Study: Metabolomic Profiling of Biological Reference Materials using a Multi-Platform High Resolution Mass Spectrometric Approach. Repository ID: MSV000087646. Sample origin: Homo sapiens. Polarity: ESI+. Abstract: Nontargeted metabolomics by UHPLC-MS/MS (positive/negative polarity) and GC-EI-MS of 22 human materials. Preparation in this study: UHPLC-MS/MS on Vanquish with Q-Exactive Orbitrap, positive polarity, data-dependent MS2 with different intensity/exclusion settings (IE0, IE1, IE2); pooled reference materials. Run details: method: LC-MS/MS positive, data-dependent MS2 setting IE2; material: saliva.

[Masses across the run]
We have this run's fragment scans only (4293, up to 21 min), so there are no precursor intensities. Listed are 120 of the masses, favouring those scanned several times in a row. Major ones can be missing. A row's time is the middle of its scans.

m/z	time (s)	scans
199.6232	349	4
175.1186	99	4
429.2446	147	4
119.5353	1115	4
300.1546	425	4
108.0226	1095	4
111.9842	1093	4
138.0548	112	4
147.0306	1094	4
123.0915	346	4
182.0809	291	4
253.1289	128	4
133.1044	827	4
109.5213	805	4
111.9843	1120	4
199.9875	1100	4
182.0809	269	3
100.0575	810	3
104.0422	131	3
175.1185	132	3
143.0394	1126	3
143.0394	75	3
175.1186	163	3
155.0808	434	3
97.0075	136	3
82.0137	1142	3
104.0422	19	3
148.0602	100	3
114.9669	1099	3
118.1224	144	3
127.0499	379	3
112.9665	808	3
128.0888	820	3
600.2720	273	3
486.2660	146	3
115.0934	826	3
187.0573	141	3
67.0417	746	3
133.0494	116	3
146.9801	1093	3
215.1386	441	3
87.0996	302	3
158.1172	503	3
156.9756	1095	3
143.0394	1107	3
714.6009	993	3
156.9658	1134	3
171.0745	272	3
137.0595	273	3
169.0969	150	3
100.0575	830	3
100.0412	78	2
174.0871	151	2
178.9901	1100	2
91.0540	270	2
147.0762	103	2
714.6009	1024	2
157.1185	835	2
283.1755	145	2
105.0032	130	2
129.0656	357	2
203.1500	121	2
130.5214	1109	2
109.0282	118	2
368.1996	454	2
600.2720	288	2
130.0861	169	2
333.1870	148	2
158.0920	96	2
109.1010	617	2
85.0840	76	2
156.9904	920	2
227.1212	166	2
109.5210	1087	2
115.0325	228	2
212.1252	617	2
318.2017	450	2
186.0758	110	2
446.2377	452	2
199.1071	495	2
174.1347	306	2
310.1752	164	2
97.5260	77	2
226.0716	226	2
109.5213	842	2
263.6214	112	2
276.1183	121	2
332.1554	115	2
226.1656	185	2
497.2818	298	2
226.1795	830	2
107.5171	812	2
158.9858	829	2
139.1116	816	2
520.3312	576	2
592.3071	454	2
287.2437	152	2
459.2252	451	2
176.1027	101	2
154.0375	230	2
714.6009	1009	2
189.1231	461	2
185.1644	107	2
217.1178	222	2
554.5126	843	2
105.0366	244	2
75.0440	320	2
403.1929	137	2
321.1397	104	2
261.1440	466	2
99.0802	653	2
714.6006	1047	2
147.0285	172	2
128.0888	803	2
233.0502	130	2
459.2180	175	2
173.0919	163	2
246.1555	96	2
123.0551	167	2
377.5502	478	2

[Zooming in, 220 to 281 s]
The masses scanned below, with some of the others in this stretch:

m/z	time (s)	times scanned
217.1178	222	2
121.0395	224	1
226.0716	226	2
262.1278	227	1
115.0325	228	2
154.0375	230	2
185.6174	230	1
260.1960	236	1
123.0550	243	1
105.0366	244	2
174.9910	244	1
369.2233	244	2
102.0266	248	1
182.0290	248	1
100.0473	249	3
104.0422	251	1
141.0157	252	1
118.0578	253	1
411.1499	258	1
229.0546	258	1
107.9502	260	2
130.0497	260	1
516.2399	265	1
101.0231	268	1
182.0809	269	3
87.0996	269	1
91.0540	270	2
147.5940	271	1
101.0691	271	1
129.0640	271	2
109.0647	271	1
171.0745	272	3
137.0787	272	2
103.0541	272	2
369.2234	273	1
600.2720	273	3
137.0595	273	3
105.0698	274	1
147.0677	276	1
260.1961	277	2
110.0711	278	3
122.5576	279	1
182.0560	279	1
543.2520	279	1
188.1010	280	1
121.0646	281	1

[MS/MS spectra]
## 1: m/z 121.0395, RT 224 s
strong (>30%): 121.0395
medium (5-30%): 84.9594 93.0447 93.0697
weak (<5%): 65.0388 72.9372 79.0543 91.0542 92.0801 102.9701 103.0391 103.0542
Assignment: The ion is C6H5N2O+.
Assigned peaks:
65.0388 C5H5+ loss of CN2O
93.0447 C5H5N2+ loss of CO
121.0395 C6H5N2O+ (precursor)

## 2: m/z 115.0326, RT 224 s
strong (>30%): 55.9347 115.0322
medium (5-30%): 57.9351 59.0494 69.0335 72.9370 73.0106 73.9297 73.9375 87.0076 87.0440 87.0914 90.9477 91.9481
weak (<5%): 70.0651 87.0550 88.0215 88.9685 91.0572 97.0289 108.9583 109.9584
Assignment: Formula: undetermined. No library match.

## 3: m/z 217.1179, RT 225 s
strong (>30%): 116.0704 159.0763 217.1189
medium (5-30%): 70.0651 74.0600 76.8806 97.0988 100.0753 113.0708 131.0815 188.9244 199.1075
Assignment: Likely formula C9H16N2O4 ([M+H]+, ion C9H17N2O4+). Likely class: Carboxylic acids and derivatives.
Assigned peaks:
70.0651 C4H8N+
74.0600 C3H8NO+
100.0753 C5H10NO+
113.0708 C5H9N2O+
116.0704 C5H10NO2+
131.0815 C5H11N2O2+ loss of C4H6O2
159.0763 C6H11N2O3+ loss of C3H6O
199.1075 C9H15N2O3+ loss of H2O
217.1189 C9H17N2O4+ (precursor)

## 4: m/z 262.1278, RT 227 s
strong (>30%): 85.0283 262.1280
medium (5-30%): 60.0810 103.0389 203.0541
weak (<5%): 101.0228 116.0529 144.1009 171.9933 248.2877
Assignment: [M+H]+ of CAR 4:1;O2, C11H19NO6; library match, given at the level the spectrum supports. (acylcarnitine).
Assigned peaks:
60.0810 C3H10N+
85.0283 C4H5O2+
101.0228 C4H5O3+
103.0389 C4H7O3+
144.1009 C7H14NO2+
203.0541 C8H11O6+ loss of C3H9N
262.1280 C11H20NO6+ (precursor)

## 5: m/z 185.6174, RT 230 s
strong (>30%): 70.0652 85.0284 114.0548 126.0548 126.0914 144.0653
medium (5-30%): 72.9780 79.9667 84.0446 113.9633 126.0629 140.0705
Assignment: Formula: undetermined. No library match.

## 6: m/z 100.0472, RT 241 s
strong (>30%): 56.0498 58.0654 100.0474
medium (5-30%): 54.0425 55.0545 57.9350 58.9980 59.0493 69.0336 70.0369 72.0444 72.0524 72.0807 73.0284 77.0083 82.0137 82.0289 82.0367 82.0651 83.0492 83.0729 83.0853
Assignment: Ion formula probably C5H7O2+. What was isolated is the M+1 isotope of that ion.

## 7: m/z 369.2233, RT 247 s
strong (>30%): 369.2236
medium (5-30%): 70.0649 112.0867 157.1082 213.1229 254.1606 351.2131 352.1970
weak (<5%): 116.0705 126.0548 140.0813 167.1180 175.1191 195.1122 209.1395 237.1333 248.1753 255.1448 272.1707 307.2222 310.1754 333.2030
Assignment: Tentatively H-arg-pro-pro-oh sulfate salt, NC(N)=NCCCC(N)C(=O)N1CCCC1C(=O)N1CCCC1C(=O)O or a related isomer (C16H28N6O4, [M+H]+). Likely class: Polypeptides.
Chance of each structure for C16H28N6O4 [M+H]+:
0.44 H-arg-pro-pro-oh sulfate salt, NC(N)=NCCCC(N)C(=O)N1CCCC1C(=O)N1CCCC1C(=O)O
0.56 not listed
Assigned peaks:
70.0649 C4H8N+
112.0867 C5H10N3+
116.0705 C5H10NO2+
126.0548 C6H8NO2+
140.0813 C6H10N3O+
157.1082 C6H13N4O+
167.1180 C9H15N2O+
175.1191 C6H15N4O2+
195.1122 C10H15N2O2+
209.1395 C10H17N4O+
213.1229 C10H17N2O3+
237.1333 C11H17N4O2+
248.1753 C14H22N3O+
254.1606 C11H20N5O2+
255.1448 C11H19N4O3+
272.1707 C11H22N5O3+ loss of C5H7NO
310.1754 C15H24N3O4+ loss of CH5N3
333.2030 C16H25N6O2+ loss of 2 H2O
351.2131 C16H27N6O3+ loss of H2O
352.1970 C16H26N5O4+ loss of NH3
369.2236 C16H29N6O4+ (precursor)

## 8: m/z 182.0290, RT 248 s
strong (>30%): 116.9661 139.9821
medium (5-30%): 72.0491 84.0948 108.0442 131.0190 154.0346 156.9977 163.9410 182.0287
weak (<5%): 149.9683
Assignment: Reads as inorganic or metal-containing ion.

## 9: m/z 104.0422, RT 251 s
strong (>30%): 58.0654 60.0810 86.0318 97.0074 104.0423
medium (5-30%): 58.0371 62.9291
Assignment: Precursor loses H2O to 86.0318, CH2O2 to 58.0371. Fragments with one fitting formula: 58.0654 C3H8N+. Formula: undetermined. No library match.

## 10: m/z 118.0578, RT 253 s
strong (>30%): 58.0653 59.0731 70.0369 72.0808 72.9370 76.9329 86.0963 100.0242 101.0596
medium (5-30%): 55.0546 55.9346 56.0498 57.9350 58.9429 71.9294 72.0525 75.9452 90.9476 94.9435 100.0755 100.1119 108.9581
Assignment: Precursor loses CH2O2 to 72.0525. Fragments with one fitting formula: 72.0808 C4H10N+, 58.0653 C3H8N+, 56.0498 C3H6N+, 55.0546 C4H7+. Formula: undetermined. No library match.

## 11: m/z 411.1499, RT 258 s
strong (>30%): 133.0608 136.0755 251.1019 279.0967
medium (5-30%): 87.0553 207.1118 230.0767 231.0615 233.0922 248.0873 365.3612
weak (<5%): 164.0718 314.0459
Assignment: Tentatively Tyr-Asp-Asn, NC(=O)CC(NC(=O)C(CC(=O)O)NC(=O)C(N)Cc1ccc(O)cc1)C(=O)O or a related isomer (C17H22N4O8, [M+H]+). Likely class: Polypeptides.
Assigned peaks:
87.0553 C3H7N2O+
133.0608 C4H9N2O3+
136.0755 C8H10NO+
207.1118 C11H15N2O2+
230.0767 C8H12N3O5+
231.0615 C8H11N2O6+
233.0922 C12H13N2O3+
248.0873 C8H14N3O6+
251.1019 C12H15N2O4+
279.0967 C13H15N2O5+

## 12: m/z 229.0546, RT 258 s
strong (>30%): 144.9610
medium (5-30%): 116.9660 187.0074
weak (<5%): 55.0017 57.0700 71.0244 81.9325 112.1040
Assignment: Precursor loses C3H6 to 187.0074. Formula candidates: C12H15Cl2+ 0.14. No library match.

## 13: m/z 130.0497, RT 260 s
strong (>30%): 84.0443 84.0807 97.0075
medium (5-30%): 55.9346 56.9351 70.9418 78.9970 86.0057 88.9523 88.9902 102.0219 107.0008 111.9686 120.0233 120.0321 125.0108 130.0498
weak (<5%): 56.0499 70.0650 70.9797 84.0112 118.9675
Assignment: The ion is C5H8NO3+.

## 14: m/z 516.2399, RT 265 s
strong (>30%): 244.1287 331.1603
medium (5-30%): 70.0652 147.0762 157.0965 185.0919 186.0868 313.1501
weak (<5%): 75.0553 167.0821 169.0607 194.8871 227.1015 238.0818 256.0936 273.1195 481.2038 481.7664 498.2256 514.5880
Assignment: Ion formula probably C20H34N7O9+.
Chance of each structure for C20H33N7O9 [M+H]+:
0.08 CC(N)C(=O)NC(CC(N)=O)C(=O)NC(CO)C(=O)N1CCCC1C(=O)NC(CCC(N)=O)C(=O)O (in silico)
0.06 NCC(=O)NC(CCC(N)=O)C(=O)NC(CO)C(=O)N1CCCC1C(=O)NC(CCC(N)=O)C(=O)O (in silico)
0.86 not listed
Assigned peaks:
70.0652 C4H8N+
147.0762 C5H11N2O3+
157.0965 C7H13N2O2+
185.0919 C8H13N2O3+
186.0868 C7H12N3O3+
244.1287 C10H18N3O4+
273.1195 C10H17N4O5+
331.1603 C13H23N4O6+

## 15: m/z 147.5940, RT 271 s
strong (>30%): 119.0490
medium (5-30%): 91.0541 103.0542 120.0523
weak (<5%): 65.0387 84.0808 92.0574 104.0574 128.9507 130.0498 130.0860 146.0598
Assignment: Formula: undetermined. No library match.

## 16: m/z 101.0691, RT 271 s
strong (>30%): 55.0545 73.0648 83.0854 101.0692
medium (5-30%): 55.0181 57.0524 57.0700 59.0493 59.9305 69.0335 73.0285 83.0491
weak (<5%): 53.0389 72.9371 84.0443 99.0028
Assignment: Fragments with one fitting formula: 73.0648 C4H9O+, 69.0335 C4H5O+, 57.0700 C4H9+. Formula: undetermined. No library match.

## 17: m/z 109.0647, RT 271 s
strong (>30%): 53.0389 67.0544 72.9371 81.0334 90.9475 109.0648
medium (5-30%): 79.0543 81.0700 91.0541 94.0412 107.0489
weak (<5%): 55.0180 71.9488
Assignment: Likely formula C7H8O ([M+H]+, ion C7H9O+).
Assigned peaks:
53.0389 C4H5+ loss of C3H4O
55.0180 C3H3O+ loss of C4H6
67.0544 C5H7+ loss of C2H2O
79.0543 C6H7+ loss of CH2O
81.0334 C5H5O+ loss of C2H4
81.0700 C6H9+ loss of CO
91.0541 C7H7+ loss of H2O
94.0412 C6H6O+•
109.0648 C7H9O+ (precursor)

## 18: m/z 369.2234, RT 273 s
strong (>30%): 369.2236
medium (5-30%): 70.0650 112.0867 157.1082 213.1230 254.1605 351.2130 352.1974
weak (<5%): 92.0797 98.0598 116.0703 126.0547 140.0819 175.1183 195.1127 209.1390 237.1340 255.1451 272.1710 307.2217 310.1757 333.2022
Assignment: [M+H]+ of C16H28N6O4; probably H-arg-pro-pro-oh sulfate salt, NC(N)=NCCCC(N)C(=O)N1CCCC1C(=O)N1CCCC1C(=O)O or a near isomer. Likely class: Polypeptides.
Assigned peaks:
70.0650 C4H8N+
98.0598 C5H8NO+
112.0867 C5H10N3+
116.0703 C5H10NO2+
126.0547 C6H8NO2+
140.0819 C6H10N3O+
157.1082 C6H13N4O+
175.1183 C6H15N4O2+
195.1127 C10H15N2O2+
209.1390 C10H17N4O+
213.1230 C10H17N2O3+
237.1340 C11H17N4O2+
254.1605 C11H20N5O2+
255.1451 C11H19N4O3+
272.1710 C11H22N5O3+ loss of C5H7NO
310.1757 C15H24N3O4+ loss of CH5N3
333.2022 C16H25N6O2+ loss of 2 H2O
351.2130 C16H27N6O3+ loss of H2O
352.1974 C16H26N5O4+ loss of NH3
369.2236 C16H29N6O4+ (precursor)

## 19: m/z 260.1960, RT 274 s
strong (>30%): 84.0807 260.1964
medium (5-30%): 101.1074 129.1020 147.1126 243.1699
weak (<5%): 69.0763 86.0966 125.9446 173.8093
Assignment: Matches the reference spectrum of H-Lys-Leu-OH. Formula C12H25N3O3, ion [M+H]+, structure CC(C)CC(NC(=O)C(N)CCCCN)C(=O)O. The isomer Lysyl-Isoleucine (CCC(C)C(NC(=O)C(N)CCCCN)C(=O)O) fits about as well. Compound class: Organic acids and derivatives > Carboxylic acids and derivatives.
Assigned peaks:
84.0807 C5H10N+
86.0966 C5H12N+
101.1074 C5H13N2+
129.1020 C6H13N2O+
147.1126 C6H15N2O2+
243.1699 C12H23N2O3+ loss of NH3
260.1964 C12H26N3O3+ (precursor)

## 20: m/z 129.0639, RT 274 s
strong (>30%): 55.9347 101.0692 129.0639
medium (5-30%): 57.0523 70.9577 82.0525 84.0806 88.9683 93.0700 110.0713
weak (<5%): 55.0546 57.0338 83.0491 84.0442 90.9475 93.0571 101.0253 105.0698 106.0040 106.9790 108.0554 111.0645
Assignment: Precursor loses CO to 101.0692. Formula: undetermined. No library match.

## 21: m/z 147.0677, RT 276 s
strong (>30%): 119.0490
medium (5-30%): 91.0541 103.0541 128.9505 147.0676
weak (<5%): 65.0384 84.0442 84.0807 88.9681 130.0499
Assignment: Fragments with one fitting formula: 103.0541 C8H7+, 91.0541 C7H7+. Formula: undetermined. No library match.

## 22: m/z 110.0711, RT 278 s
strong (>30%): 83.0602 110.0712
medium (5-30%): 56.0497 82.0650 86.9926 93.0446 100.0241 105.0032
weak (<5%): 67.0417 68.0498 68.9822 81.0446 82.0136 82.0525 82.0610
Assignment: Likely formula C5H7N3 ([M+H]+, ion C5H8N3+).
Chance of each structure for C5H7N3 [M+H]+:
0.16 2-(1H-imidazol-5-yl)ethenamine, NC=Cc1cnc[nH]1
0.84 not listed
Assigned peaks:
56.0497 C3H6N+ loss of C2H2N2
81.0446 C4H5N2+ loss of CH3N
83.0602 C4H7N2+ loss of HCN
93.0446 C5H5N2+ loss of NH3
110.0712 C5H8N3+ (precursor)

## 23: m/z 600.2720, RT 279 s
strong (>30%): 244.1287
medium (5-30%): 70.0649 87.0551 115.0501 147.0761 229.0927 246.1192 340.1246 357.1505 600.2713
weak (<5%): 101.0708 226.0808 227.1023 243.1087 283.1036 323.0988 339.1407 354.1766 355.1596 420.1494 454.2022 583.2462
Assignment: Likely formula C23H37N9O10 ([M+H]+, ion C23H38N9O10+). Likely class: Polypeptides.
Assigned peaks:
70.0649 C4H8N+
87.0551 C3H7N2O+
115.0501 C4H7N2O2+
147.0761 C5H11N2O3+
229.0927 C8H13N4O4+
243.1087 C9H15N4O4+
244.1287 C10H18N3O4+
246.1192 C8H16N5O4+
600.2713 C23H38N9O10+ (precursor)

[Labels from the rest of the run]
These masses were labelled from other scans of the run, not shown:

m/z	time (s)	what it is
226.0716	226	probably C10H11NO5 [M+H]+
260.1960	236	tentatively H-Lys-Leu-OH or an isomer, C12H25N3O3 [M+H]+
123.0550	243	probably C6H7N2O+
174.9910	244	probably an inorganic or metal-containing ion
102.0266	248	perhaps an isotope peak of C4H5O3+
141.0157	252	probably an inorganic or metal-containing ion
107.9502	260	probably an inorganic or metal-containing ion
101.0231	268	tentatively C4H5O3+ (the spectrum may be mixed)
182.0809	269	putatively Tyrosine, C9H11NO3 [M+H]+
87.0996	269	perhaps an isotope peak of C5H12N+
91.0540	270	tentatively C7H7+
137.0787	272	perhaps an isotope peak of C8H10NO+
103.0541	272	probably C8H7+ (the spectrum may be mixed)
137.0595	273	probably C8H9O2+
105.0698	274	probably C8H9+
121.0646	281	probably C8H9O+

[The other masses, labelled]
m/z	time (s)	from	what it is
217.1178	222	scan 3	probably C9H16N2O4 [M+H]+
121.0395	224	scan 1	C6H5N2O+
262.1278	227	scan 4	putatively CAR 4:1;O2, C11H19NO6 [M+H]+
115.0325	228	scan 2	unlabelled
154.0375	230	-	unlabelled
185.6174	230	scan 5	unlabelled
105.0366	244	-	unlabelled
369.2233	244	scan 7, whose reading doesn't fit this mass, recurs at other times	unlabelled (perhaps background, or a peak's tail)
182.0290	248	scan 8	probably an inorganic or metal-containing ion
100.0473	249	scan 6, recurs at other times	perhaps an isotope peak of C5H7O2+ (perhaps background, or a peak's tail)
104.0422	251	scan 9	unlabelled
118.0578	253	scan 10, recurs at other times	unlabelled (perhaps background, or a peak's tail)
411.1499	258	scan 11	tentatively Tyr-Asp-Asn or an isomer, C17H22N4O8 [M+H]+
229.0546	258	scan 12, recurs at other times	unlabelled (perhaps background, or a peak's tail)
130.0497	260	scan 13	probably C5H8NO3+
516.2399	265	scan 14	tentatively C20H34N7O9+
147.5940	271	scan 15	unlabelled
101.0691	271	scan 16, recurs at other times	unlabelled (perhaps background, or a peak's tail)
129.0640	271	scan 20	unlabelled
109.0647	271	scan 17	probably C7H8O [M+H]+
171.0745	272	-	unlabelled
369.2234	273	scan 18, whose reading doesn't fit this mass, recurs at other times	unlabelled (perhaps background, or a peak's tail)
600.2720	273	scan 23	probably C23H37N9O10 [M+H]+
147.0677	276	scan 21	unlabelled
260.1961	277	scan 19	putatively H-Lys-Leu-OH or an isomer, C12H25N3O3 [M+H]+
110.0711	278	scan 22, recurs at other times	probably C5H7N3 [M+H]+ (perhaps background, or a peak's tail)
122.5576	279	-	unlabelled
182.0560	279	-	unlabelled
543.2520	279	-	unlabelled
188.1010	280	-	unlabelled